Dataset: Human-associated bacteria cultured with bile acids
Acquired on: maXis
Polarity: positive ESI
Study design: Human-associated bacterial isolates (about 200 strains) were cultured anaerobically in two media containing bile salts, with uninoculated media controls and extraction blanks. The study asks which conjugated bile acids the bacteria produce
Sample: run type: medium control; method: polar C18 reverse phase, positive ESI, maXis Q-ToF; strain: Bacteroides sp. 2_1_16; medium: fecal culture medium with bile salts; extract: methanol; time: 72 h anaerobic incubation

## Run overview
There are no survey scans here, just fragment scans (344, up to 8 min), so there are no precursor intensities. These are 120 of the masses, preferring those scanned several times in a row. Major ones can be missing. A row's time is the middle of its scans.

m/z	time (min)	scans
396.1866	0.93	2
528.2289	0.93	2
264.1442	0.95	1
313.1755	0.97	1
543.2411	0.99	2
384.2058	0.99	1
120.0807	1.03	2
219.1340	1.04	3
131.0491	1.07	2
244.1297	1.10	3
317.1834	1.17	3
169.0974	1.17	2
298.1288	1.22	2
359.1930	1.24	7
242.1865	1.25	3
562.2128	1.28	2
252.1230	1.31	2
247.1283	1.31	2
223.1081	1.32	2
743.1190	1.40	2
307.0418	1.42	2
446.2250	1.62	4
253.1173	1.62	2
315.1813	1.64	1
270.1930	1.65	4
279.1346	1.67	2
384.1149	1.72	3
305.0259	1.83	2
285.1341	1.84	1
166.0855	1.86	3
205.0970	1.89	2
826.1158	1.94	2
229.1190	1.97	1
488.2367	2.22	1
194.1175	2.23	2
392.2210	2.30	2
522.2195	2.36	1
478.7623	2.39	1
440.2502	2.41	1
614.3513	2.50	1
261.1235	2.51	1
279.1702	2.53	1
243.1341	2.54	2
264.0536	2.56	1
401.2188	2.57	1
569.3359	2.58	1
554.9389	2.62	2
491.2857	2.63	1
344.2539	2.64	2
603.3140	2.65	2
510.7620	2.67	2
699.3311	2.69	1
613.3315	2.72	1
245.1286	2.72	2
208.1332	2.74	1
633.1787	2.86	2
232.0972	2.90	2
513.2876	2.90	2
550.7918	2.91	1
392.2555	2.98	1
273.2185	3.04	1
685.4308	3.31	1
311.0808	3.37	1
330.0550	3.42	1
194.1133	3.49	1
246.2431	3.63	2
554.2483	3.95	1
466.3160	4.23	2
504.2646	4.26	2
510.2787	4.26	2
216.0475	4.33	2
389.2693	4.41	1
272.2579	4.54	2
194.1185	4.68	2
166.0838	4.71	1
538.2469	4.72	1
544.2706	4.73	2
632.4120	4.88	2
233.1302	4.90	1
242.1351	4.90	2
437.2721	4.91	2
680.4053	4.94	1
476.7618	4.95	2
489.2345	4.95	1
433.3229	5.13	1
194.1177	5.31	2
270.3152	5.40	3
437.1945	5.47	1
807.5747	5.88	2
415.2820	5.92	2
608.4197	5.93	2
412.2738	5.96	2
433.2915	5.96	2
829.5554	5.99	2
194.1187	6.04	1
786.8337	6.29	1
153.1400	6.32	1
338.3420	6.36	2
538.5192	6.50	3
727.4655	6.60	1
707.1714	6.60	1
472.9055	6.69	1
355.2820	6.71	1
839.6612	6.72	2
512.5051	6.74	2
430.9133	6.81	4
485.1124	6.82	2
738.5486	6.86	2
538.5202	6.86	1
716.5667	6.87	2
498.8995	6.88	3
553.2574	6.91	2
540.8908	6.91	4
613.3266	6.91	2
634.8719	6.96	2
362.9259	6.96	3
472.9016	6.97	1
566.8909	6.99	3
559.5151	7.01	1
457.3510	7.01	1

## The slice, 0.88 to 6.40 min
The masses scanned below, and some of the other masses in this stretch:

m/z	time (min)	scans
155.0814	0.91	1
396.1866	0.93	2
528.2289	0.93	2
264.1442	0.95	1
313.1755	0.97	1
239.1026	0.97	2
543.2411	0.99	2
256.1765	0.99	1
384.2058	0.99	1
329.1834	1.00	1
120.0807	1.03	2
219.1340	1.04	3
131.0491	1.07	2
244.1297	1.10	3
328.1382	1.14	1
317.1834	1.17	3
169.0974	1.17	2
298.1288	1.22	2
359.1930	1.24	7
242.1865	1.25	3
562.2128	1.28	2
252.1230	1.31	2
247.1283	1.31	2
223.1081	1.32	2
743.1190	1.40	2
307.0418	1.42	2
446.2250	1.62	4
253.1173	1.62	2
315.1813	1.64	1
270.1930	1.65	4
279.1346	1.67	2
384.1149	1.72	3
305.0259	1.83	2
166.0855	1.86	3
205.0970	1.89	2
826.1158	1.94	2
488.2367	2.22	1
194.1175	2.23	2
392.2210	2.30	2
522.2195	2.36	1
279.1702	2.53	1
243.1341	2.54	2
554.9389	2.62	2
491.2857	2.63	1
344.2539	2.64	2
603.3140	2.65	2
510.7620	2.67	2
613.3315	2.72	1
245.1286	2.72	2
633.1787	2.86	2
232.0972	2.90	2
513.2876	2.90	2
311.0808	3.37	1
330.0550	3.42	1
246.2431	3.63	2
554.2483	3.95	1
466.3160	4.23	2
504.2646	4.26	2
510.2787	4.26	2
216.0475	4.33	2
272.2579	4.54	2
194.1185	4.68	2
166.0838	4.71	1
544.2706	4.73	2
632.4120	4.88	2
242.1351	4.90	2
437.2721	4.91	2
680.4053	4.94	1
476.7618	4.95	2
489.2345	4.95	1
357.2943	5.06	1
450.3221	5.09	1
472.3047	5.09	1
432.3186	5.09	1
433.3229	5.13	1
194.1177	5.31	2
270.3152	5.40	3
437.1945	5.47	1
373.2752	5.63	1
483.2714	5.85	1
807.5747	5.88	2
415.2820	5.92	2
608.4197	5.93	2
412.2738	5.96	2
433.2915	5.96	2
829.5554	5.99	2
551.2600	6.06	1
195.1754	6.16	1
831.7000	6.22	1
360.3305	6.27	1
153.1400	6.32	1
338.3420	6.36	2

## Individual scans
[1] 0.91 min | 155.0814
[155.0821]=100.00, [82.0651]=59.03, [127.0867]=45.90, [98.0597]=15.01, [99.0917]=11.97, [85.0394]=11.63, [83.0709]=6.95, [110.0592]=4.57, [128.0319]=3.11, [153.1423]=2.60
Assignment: [M+H]+ of C7H10N2O2; probably Cyclo-prolylglycine, O=C1NCC(=O)N2CCCC12 or a near isomer.
Peak formulas, by exact mass: m/z 155.0821 C7H11N2O2+ precursor; m/z 127.0867 C6H11N2O+ loss of CO; m/z 110.0592 C6H8NO+ loss of CH3NO; m/z 99.0917 C5H11N2+ loss of C2O2; m/z 98.0597 C5H8NO+ loss of C2H3NO; m/z 85.0394 C3H5N2O+ loss of C4H6O; m/z 82.0651 C5H8N+ loss of C2H3NO2

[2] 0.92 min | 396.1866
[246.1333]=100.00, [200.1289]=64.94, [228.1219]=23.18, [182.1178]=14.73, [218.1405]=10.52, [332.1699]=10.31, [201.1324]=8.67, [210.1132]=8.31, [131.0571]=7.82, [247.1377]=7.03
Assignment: Ion C16H30NO10+, likely [M+H]+ of C16H29NO10; structure open.
Peak formulas, by exact mass: m/z 332.1699 C15H26NO7+ loss of CH2O2 + H2O; m/z 246.1333 C11H20NO5+; m/z 228.1219 C11H18NO4+; m/z 210.1132 C11H16NO3+; m/z 200.1289 C10H18NO3+; m/z 182.1178 C10H16NO2+

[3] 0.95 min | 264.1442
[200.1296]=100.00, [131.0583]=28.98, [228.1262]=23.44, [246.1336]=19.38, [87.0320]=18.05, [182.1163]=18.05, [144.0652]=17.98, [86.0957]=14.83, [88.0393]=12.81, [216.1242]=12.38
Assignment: Ion C11H22NO6+, likely [M+H]+ of C11H21NO6; structure open.
Candidates for C11H21NO6 [M+H]+, with the chance of each: CCC(C)C(N)C(=O)C(=O)C(O)C(O)C(O)CO (14%); CC(C)CC(N)C(=O)C(=O)C(O)C(O)C(O)CO (6%); other (80%)
Peak formulas, by exact mass: m/z 246.1336 C11H20NO5+ loss of H2O; m/z 216.1242 C10H18NO4+ loss of CH4O2; m/z 182.1163 C10H16NO2+; m/z 144.0652 C6H10NO3+; m/z 88.0393 C3H6NO2+; m/z 86.0957 C5H12N+

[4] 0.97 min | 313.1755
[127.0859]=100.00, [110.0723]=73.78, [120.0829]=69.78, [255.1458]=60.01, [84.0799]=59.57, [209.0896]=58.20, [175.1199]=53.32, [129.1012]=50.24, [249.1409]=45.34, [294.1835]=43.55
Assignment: By mass alone: 84.0799 C5H10N+.

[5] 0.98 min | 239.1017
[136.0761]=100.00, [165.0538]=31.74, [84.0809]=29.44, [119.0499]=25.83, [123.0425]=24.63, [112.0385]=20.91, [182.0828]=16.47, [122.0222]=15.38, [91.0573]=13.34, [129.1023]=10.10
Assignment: [M+H]+ of C11H14N2O4; a weak lead is Gly-Tyr, NCC(=O)NC(Cc1ccc(O)cc1)C(=O)O or something close to it. Likely class: Carboxylic acids and derivatives.
Peak formulas, by exact mass: m/z 165.0538 C9H9O3+ loss of C2H6N2O; m/z 136.0761 C8H10NO+; m/z 119.0499 C8H7O+; m/z 112.0385 C5H6NO2+; m/z 84.0809 C5H10N+

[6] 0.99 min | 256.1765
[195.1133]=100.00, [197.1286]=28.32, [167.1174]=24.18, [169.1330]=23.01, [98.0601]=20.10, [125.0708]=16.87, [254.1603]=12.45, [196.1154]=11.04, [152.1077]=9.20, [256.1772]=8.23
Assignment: Tentative composition C11H22N5O2+. Likely class: Carboxylic acids and derivatives.
Candidates for C11H21N5O2 [M+H]+, with the chance of each: CC(C)C1NC(=O)C(CCCNC(=N)N)NC1=O (in silico) (16%); other (84%)
Peak formulas, by exact mass: m/z 256.1772 C11H22N5O2+ precursor; m/z 197.1286 C10H17N2O2+ loss of CH5N3; m/z 195.1133 C10H15N2O2+ loss of CH7N3; m/z 169.1330 C9H17N2O+ loss of C2H5N3O; m/z 167.1174 C9H15N2O+ loss of C2H7N3O; m/z 152.1077 C9H14NO+; m/z 125.0708 C6H9N2O+; m/z 98.0601 C5H8NO+

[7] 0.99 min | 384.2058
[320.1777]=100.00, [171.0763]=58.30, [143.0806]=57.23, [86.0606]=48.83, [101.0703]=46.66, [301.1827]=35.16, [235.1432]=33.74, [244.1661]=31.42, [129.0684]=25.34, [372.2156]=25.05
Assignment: By mass alone: 171.0763 C7H11N2O3+, 143.0806 C6H11N2O2+, 101.0703 C4H9N2O+, 86.0606 C4H8NO+.

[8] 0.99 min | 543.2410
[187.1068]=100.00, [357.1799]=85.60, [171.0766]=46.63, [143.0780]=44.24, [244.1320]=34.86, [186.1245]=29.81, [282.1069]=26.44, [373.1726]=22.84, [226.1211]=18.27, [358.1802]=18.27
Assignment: Ion C22H35N6O10+, likely [M+H]+ of C22H34N6O10; structure open. A better scan would help confirm this.
Peak formulas, by exact mass: m/z 373.1726 C15H25N4O7+; m/z 357.1799 C20H25N2O4+; m/z 244.1320 C15H18NO2+; m/z 187.1068 C8H15N2O3+; m/z 186.1245 C8H16N3O2+; m/z 171.0766 C7H11N2O3+

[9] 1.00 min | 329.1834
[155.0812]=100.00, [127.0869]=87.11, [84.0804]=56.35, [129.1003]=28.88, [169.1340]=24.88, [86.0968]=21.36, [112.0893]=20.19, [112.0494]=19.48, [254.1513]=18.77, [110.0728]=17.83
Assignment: Tentative composition C14H25N4O5+. A better scan would help confirm this.
Peak formulas, by exact mass: m/z 169.1340 C9H17N2O+; m/z 155.0812 C7H11N2O2+; m/z 127.0869 C6H11N2O+; m/z 86.0968 C5H12N+; m/z 84.0804 C5H10N+

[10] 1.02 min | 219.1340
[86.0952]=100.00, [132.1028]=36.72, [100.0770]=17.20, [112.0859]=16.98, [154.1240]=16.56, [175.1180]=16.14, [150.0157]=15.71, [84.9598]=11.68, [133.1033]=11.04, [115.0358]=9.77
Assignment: Tentative composition C9H19N2O4+.

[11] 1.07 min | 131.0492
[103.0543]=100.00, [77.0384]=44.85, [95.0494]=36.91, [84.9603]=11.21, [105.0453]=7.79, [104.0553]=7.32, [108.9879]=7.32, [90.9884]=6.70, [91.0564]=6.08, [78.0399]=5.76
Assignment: Composition C9H7O+; not identified further. A better scan would help confirm this.
Peak formulas, by exact mass: m/z 103.0543 C8H7+ loss of CO; m/z 77.0384 C6H5+ loss of C3H2O

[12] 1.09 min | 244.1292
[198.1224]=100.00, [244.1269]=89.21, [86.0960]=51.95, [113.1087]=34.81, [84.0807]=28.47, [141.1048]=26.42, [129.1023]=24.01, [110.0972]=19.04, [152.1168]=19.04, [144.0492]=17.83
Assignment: Losses from the precursor: CH2O2 to 198.1224. By mass alone: 129.1023 C6H13N2O+, 110.0972 C7H12N+, 86.0960 C5H12N+, 84.0807 C5H10N+.

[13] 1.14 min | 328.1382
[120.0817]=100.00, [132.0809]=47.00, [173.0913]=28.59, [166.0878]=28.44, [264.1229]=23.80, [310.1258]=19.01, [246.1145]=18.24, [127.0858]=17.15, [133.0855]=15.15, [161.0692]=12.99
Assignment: Composition C15H22NO7+; not identified further. A better scan would help confirm this.

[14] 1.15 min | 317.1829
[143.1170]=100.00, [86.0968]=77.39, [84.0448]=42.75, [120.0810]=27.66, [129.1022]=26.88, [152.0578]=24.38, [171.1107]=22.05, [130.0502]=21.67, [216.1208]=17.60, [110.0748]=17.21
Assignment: Ion C13H25N4O5+, likely [M+H]+ of C13H24N4O5; structure open. A better scan would help confirm this.
Candidates for C13H24N4O5 [M+H]+, with the chance of each: Gly-Leu-Gln, CC(C)CC(NC(=O)CN)C(=O)NC(CCC(N)=O)C(=O)O (12%); Gly-Ile-Gln, CCC(C)C(NC(=O)CN)C(=O)NC(CCC(N)=O)C(=O)O (9%); other (79%)
Peak formulas, by exact mass: m/z 152.0578 C7H8N2O2+•; m/z 143.1170 C7H15N2O+; m/z 130.0502 C5H8NO3+; m/z 129.1022 C6H13N2O+; m/z 120.0810 C8H10N+; m/z 86.0968 C5H12N+; m/z 84.0448 C4H6NO+

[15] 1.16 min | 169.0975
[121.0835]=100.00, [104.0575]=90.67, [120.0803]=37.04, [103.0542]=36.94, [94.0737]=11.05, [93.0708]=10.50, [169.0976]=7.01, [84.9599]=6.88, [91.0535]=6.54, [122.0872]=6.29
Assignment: Tentative composition C8H13N2O2+.

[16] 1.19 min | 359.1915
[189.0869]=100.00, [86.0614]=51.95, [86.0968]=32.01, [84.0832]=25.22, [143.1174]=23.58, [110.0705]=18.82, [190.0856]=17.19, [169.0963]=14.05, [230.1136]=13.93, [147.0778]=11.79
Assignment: Ion C15H27N4O6+, likely [M+H]+ of C15H26N4O6; structure open. Likely class: Carboxylic acids and derivatives. A better scan would help confirm this.
Candidates for C15H26N4O6 [M+H]+, with the chance of each: CC(C)CC(NC(=O)CN)C(=O)N1CC(O)CC1C(=O)NCC(=O)O (in silico) (8%); CCC(C)C(NC(=O)CN)C(=O)N1CC(O)CC1C(=O)NCC(=O)O (in silico) (3%); other (89%)
Peak formulas, by exact mass: m/z 230.1136 C9H16N3O4+; m/z 190.0856 C11H12NO2+; m/z 189.0869 C7H13N2O4+; m/z 169.0963 C8H13N2O2+; m/z 143.1174 C7H15N2O+; m/z 110.0705 C5H8N3+; m/z 86.0968 C5H12N+

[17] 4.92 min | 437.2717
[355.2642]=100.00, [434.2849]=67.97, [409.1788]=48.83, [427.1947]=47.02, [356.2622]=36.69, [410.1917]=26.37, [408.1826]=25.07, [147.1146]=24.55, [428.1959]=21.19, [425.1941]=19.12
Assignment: Tentative composition C25H41O4S+. A better scan would help confirm this. Some main peaks are unassigned, so the spectrum may be mixed.

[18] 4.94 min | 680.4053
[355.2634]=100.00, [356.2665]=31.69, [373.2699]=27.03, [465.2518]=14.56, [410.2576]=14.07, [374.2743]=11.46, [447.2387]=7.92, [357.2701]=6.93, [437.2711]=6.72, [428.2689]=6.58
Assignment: Tentative composition C36H58NO11+. A better scan would help confirm this.
Peak formulas, by exact mass: m/z 447.2387 C25H35O7+; m/z 355.2634 C24H35O2+

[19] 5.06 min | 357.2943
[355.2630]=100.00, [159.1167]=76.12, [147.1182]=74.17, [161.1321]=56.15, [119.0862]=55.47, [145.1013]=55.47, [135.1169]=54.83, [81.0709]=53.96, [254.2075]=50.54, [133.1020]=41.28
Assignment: By mass alone: 145.1013 C11H13+, 135.1169 C10H15+, 133.1020 C10H13+, 119.0862 C9H11+.

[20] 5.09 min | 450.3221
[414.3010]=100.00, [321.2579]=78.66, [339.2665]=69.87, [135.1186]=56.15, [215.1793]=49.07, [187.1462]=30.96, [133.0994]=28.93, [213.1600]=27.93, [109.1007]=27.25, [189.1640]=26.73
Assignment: glycodeoxycholic acid, CC(CCC(=O)NCC(=O)O)C1CCC2C3CCC4CC(O)CCC4(C)C3CC(O)C12C or a close isomer (C26H43NO5, [M+H]+). Likely class: Steroids and steroid derivatives.
Candidates for C26H43NO5 [M+H]+, with the chance of each: glycodeoxycholic acid, CC(CCC(=O)NCC(=O)O)C1CCC2C3CCC4CC(O)CCC4(C)C3CC(O)C12C (45%); Glycoursodeoxycholic acid, CC(CCC(=O)NCC(=O)O)C1CCC2C3C(O)CC4CC(O)CCC4(C)C3CCC12C (11%); Glycohyodeoxycholic acid, CC(CCC(=O)NCC(=O)O)C1CCC2C3CC(O)C4CC(O)CCC4(C)C3CCC12C (5%); other (39%)
Peak formulas, by exact mass: m/z 414.3010 C26H40NO3+ loss of 2 H2O; m/z 339.2665 C24H35O+; m/z 321.2579 C24H33+; m/z 215.1793 C16H23+; m/z 189.1640 C14H21+; m/z 109.1007 C8H13+

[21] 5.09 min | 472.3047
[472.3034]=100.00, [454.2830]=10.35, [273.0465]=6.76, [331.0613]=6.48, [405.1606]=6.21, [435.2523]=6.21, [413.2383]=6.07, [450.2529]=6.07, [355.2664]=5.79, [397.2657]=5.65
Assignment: Comes out with scan 20, and together they fit one molecule, C26H43NO5, as [M+H]+ there and [M+Na]+ here. The ion is then C26H43NNaO5+.

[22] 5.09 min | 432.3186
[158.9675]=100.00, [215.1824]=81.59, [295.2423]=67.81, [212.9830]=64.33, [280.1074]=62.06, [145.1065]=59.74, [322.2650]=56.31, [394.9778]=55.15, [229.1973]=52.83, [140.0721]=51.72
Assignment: No confident match or formula.

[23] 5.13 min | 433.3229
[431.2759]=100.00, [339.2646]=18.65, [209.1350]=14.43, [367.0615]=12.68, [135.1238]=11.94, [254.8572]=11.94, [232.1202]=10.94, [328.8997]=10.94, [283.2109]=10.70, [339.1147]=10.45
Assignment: No annotation.

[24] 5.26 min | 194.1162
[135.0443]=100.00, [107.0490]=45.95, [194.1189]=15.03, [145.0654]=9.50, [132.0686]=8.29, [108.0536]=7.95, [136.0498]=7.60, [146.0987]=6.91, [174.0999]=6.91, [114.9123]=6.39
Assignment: Unassigned.

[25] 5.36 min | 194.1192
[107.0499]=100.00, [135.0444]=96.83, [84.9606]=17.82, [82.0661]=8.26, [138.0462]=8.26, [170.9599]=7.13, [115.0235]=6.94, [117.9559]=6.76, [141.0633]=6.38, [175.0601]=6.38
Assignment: By mass alone: 107.0499 C7H7O+.

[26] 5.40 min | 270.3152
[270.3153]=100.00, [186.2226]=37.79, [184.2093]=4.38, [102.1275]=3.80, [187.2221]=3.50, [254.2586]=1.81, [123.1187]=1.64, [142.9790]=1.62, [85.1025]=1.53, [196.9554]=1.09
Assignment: Composition C18H40N+; not identified further. Likely class: Organonitrogen compounds. A better scan would help confirm this.
Peak formulas, by exact mass: m/z 270.3153 C18H40N+ precursor; m/z 186.2226 C12H28N+ loss of C6H12; m/z 102.1275 C6H16N+

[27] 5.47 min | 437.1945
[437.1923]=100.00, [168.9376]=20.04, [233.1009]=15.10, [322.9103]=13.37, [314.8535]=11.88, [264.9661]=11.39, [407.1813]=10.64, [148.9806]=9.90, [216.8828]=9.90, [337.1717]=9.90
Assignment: Tentative composition C24H30NaO6+. A better scan would help confirm this.

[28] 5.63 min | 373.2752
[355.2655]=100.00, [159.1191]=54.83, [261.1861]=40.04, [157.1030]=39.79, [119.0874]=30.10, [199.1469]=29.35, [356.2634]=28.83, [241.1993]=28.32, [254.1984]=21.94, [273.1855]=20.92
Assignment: Composition C24H37O3+; not identified further. Some main peaks are unassigned, so the spectrum may be mixed.

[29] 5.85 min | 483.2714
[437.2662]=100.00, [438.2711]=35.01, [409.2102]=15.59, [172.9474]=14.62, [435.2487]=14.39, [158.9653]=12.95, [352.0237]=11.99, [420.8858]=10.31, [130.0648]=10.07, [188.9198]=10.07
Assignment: Losses from the precursor: CH2O2 to 437.2662. By mass alone: 130.0648 C9H8N+. Ranked ion formulas (unconfirmed): C24H39N2O8+ 0.27.

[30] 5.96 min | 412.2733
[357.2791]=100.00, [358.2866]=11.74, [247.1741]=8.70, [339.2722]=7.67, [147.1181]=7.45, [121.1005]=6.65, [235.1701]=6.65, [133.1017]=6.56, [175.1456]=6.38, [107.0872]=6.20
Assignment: By mass alone: 133.1017 C10H13+, 121.1005 C9H13+.

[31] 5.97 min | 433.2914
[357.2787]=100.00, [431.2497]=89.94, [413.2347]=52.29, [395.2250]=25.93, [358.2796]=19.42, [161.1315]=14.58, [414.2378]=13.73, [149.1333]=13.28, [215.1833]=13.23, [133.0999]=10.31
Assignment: Composition C24H42NaO5+; not identified further. This ion alone may not settle the call. Some main peaks are unassigned, so the spectrum may be mixed.

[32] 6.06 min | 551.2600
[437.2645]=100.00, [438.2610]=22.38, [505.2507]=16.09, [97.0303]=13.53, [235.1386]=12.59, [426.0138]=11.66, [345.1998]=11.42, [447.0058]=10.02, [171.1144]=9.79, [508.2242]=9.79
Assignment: Tentative composition C30H40NaO8+. A better scan would help confirm this.
Peak formulas, by exact mass: m/z 438.2610 C24H38O7+•; m/z 437.2645 C26H38NaO4+

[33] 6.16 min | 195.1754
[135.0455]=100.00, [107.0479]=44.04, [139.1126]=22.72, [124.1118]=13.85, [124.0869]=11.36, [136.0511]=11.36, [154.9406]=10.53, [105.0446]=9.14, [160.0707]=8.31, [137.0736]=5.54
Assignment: Tentative composition C13H23O+. A better scan would help confirm this. Some main peaks are unassigned, so the spectrum may be mixed.

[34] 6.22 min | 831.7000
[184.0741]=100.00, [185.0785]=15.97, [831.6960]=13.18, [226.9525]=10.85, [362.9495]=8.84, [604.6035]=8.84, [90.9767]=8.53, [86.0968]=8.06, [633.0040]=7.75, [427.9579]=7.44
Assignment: Tentative composition C47H96N2O7P+. A better scan would help confirm this.
Peak formulas, by exact mass: m/z 831.6960 C47H96N2O7P+ precursor; m/z 604.6035 C40H78NO2+; m/z 184.0741 C5H15NO4P+; m/z 86.0968 C5H12N+

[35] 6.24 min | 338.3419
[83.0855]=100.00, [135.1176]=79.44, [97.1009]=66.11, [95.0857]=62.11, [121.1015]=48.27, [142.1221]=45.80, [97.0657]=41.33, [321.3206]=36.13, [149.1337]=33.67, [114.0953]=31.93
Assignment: Ion C22H44NO+, likely [M+H]+ of C22H43NO; structure open. Likely class: Fatty Acyls.
Peak formulas, by exact mass: m/z 142.1221 C8H16NO+; m/z 135.1176 C10H15+; m/z 121.1015 C9H13+; m/z 97.1009 C7H13+; m/z 97.0657 C6H9O+; m/z 95.0857 C7H11+; m/z 83.0855 C6H11+

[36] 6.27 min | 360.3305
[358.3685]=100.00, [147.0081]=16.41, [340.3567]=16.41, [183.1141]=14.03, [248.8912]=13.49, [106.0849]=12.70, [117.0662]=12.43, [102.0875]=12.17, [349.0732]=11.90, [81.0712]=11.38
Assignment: No annotation.

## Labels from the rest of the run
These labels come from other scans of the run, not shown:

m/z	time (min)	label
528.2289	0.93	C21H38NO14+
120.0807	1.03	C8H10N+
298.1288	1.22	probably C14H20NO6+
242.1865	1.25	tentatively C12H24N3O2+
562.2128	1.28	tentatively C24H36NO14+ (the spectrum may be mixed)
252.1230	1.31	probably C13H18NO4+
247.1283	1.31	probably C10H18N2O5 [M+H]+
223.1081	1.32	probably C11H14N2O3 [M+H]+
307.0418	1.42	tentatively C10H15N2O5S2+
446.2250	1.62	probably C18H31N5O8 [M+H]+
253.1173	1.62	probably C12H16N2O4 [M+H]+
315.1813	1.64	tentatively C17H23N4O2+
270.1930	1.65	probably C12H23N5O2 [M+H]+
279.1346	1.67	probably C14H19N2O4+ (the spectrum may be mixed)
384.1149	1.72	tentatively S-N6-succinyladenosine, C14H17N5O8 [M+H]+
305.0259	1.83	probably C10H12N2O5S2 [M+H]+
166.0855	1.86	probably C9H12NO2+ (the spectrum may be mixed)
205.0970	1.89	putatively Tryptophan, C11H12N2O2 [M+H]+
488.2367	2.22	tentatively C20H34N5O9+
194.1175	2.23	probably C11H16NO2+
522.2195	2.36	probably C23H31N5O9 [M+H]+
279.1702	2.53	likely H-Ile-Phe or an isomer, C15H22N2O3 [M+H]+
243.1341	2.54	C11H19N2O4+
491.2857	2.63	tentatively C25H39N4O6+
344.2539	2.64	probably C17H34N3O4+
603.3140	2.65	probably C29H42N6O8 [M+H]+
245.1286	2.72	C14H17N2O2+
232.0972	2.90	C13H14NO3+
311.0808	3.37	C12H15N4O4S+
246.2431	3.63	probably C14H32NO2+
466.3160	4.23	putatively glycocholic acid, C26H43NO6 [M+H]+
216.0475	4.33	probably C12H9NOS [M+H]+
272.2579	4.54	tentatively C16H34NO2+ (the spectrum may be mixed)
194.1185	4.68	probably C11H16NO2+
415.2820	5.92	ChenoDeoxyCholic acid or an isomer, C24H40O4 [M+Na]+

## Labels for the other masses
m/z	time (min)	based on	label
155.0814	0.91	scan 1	likely Cyclo-prolylglycine or an isomer, C7H10N2O2 [M+H]+
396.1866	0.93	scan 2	probably C16H29NO10 [M+H]+
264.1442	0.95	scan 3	probably C11H21NO6 [M+H]+
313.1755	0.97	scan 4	unassigned
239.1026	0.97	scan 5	tentatively Gly-Tyr or an isomer, C11H14N2O4 [M+H]+
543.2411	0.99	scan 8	probably C22H34N6O10 [M+H]+
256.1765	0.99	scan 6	tentatively C11H22N5O2+
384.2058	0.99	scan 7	unassigned
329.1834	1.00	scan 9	tentatively C14H25N4O5+
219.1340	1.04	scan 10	tentatively C9H19N2O4+
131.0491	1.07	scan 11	probably C9H7O+
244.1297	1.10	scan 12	unassigned
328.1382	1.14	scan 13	probably C15H22NO7+
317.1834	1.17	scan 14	probably C13H24N4O5 [M+H]+
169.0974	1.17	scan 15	tentatively C8H13N2O2+
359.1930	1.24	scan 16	probably C15H26N4O6 [M+H]+
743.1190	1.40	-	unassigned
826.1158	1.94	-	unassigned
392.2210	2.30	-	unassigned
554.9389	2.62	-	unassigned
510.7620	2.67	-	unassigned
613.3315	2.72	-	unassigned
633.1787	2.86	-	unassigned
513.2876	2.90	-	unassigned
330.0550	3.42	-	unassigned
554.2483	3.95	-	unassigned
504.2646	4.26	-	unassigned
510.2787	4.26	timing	probably [M+2Na-H]+ of the molecule that gives 466.3160 (putatively glycocholic acid)
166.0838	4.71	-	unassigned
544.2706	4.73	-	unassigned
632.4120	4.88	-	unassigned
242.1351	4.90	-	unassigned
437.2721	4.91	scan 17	tentatively C25H41O4S+ (the spectrum may be mixed)
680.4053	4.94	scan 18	tentatively C36H58NO11+
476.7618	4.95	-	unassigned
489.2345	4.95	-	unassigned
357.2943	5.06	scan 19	unassigned
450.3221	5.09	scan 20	glycodeoxycholic acid or an isomer, C26H43NO5 [M+H]+
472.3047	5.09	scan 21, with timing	probably [M+Na]+ of the molecule that gives 450.3221 (glycodeoxycholic acid or an isomer)
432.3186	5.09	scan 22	unassigned
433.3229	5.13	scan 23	unassigned
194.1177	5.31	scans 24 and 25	unassigned
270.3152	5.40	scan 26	probably C18H40N+
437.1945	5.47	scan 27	tentatively C24H30NaO6+
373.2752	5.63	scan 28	probably C24H37O3+ (the spectrum may be mixed)
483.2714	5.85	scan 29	unassigned
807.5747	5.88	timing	probably [2M+Na]+ of the molecule that gives 415.2820 (ChenoDeoxyCholic acid or an isomer)
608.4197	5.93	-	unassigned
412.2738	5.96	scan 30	unassigned
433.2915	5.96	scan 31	probably C24H42NaO5+ (the spectrum may be mixed)
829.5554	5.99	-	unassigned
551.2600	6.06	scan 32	tentatively C30H40NaO8+
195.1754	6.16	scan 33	tentatively C13H23O+ (the spectrum may be mixed)
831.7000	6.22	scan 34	tentatively C47H96N2O7P+
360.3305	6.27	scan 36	unassigned
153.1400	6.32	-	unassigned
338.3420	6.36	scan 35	probably C22H43NO [M+H]+

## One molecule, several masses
- At 4.23 min, 2 masses probably come from one molecule, putatively glycocholic acid (C26H43NO6): 466.3160 [M+H]+ and 510.2787 [M+2Na-H]+.
- At 5.09 min, 2 masses probably come from one molecule, glycodeoxycholic acid or an isomer (C26H43NO5): 450.3221 [M+H]+ and 472.3047 [M+Na]+.
- At 5.92 min, 2 masses probably come from one molecule, ChenoDeoxyCholic acid or an isomer (C24H40O4): 415.2820 [M+Na]+ and 807.5747 [2M+Na]+.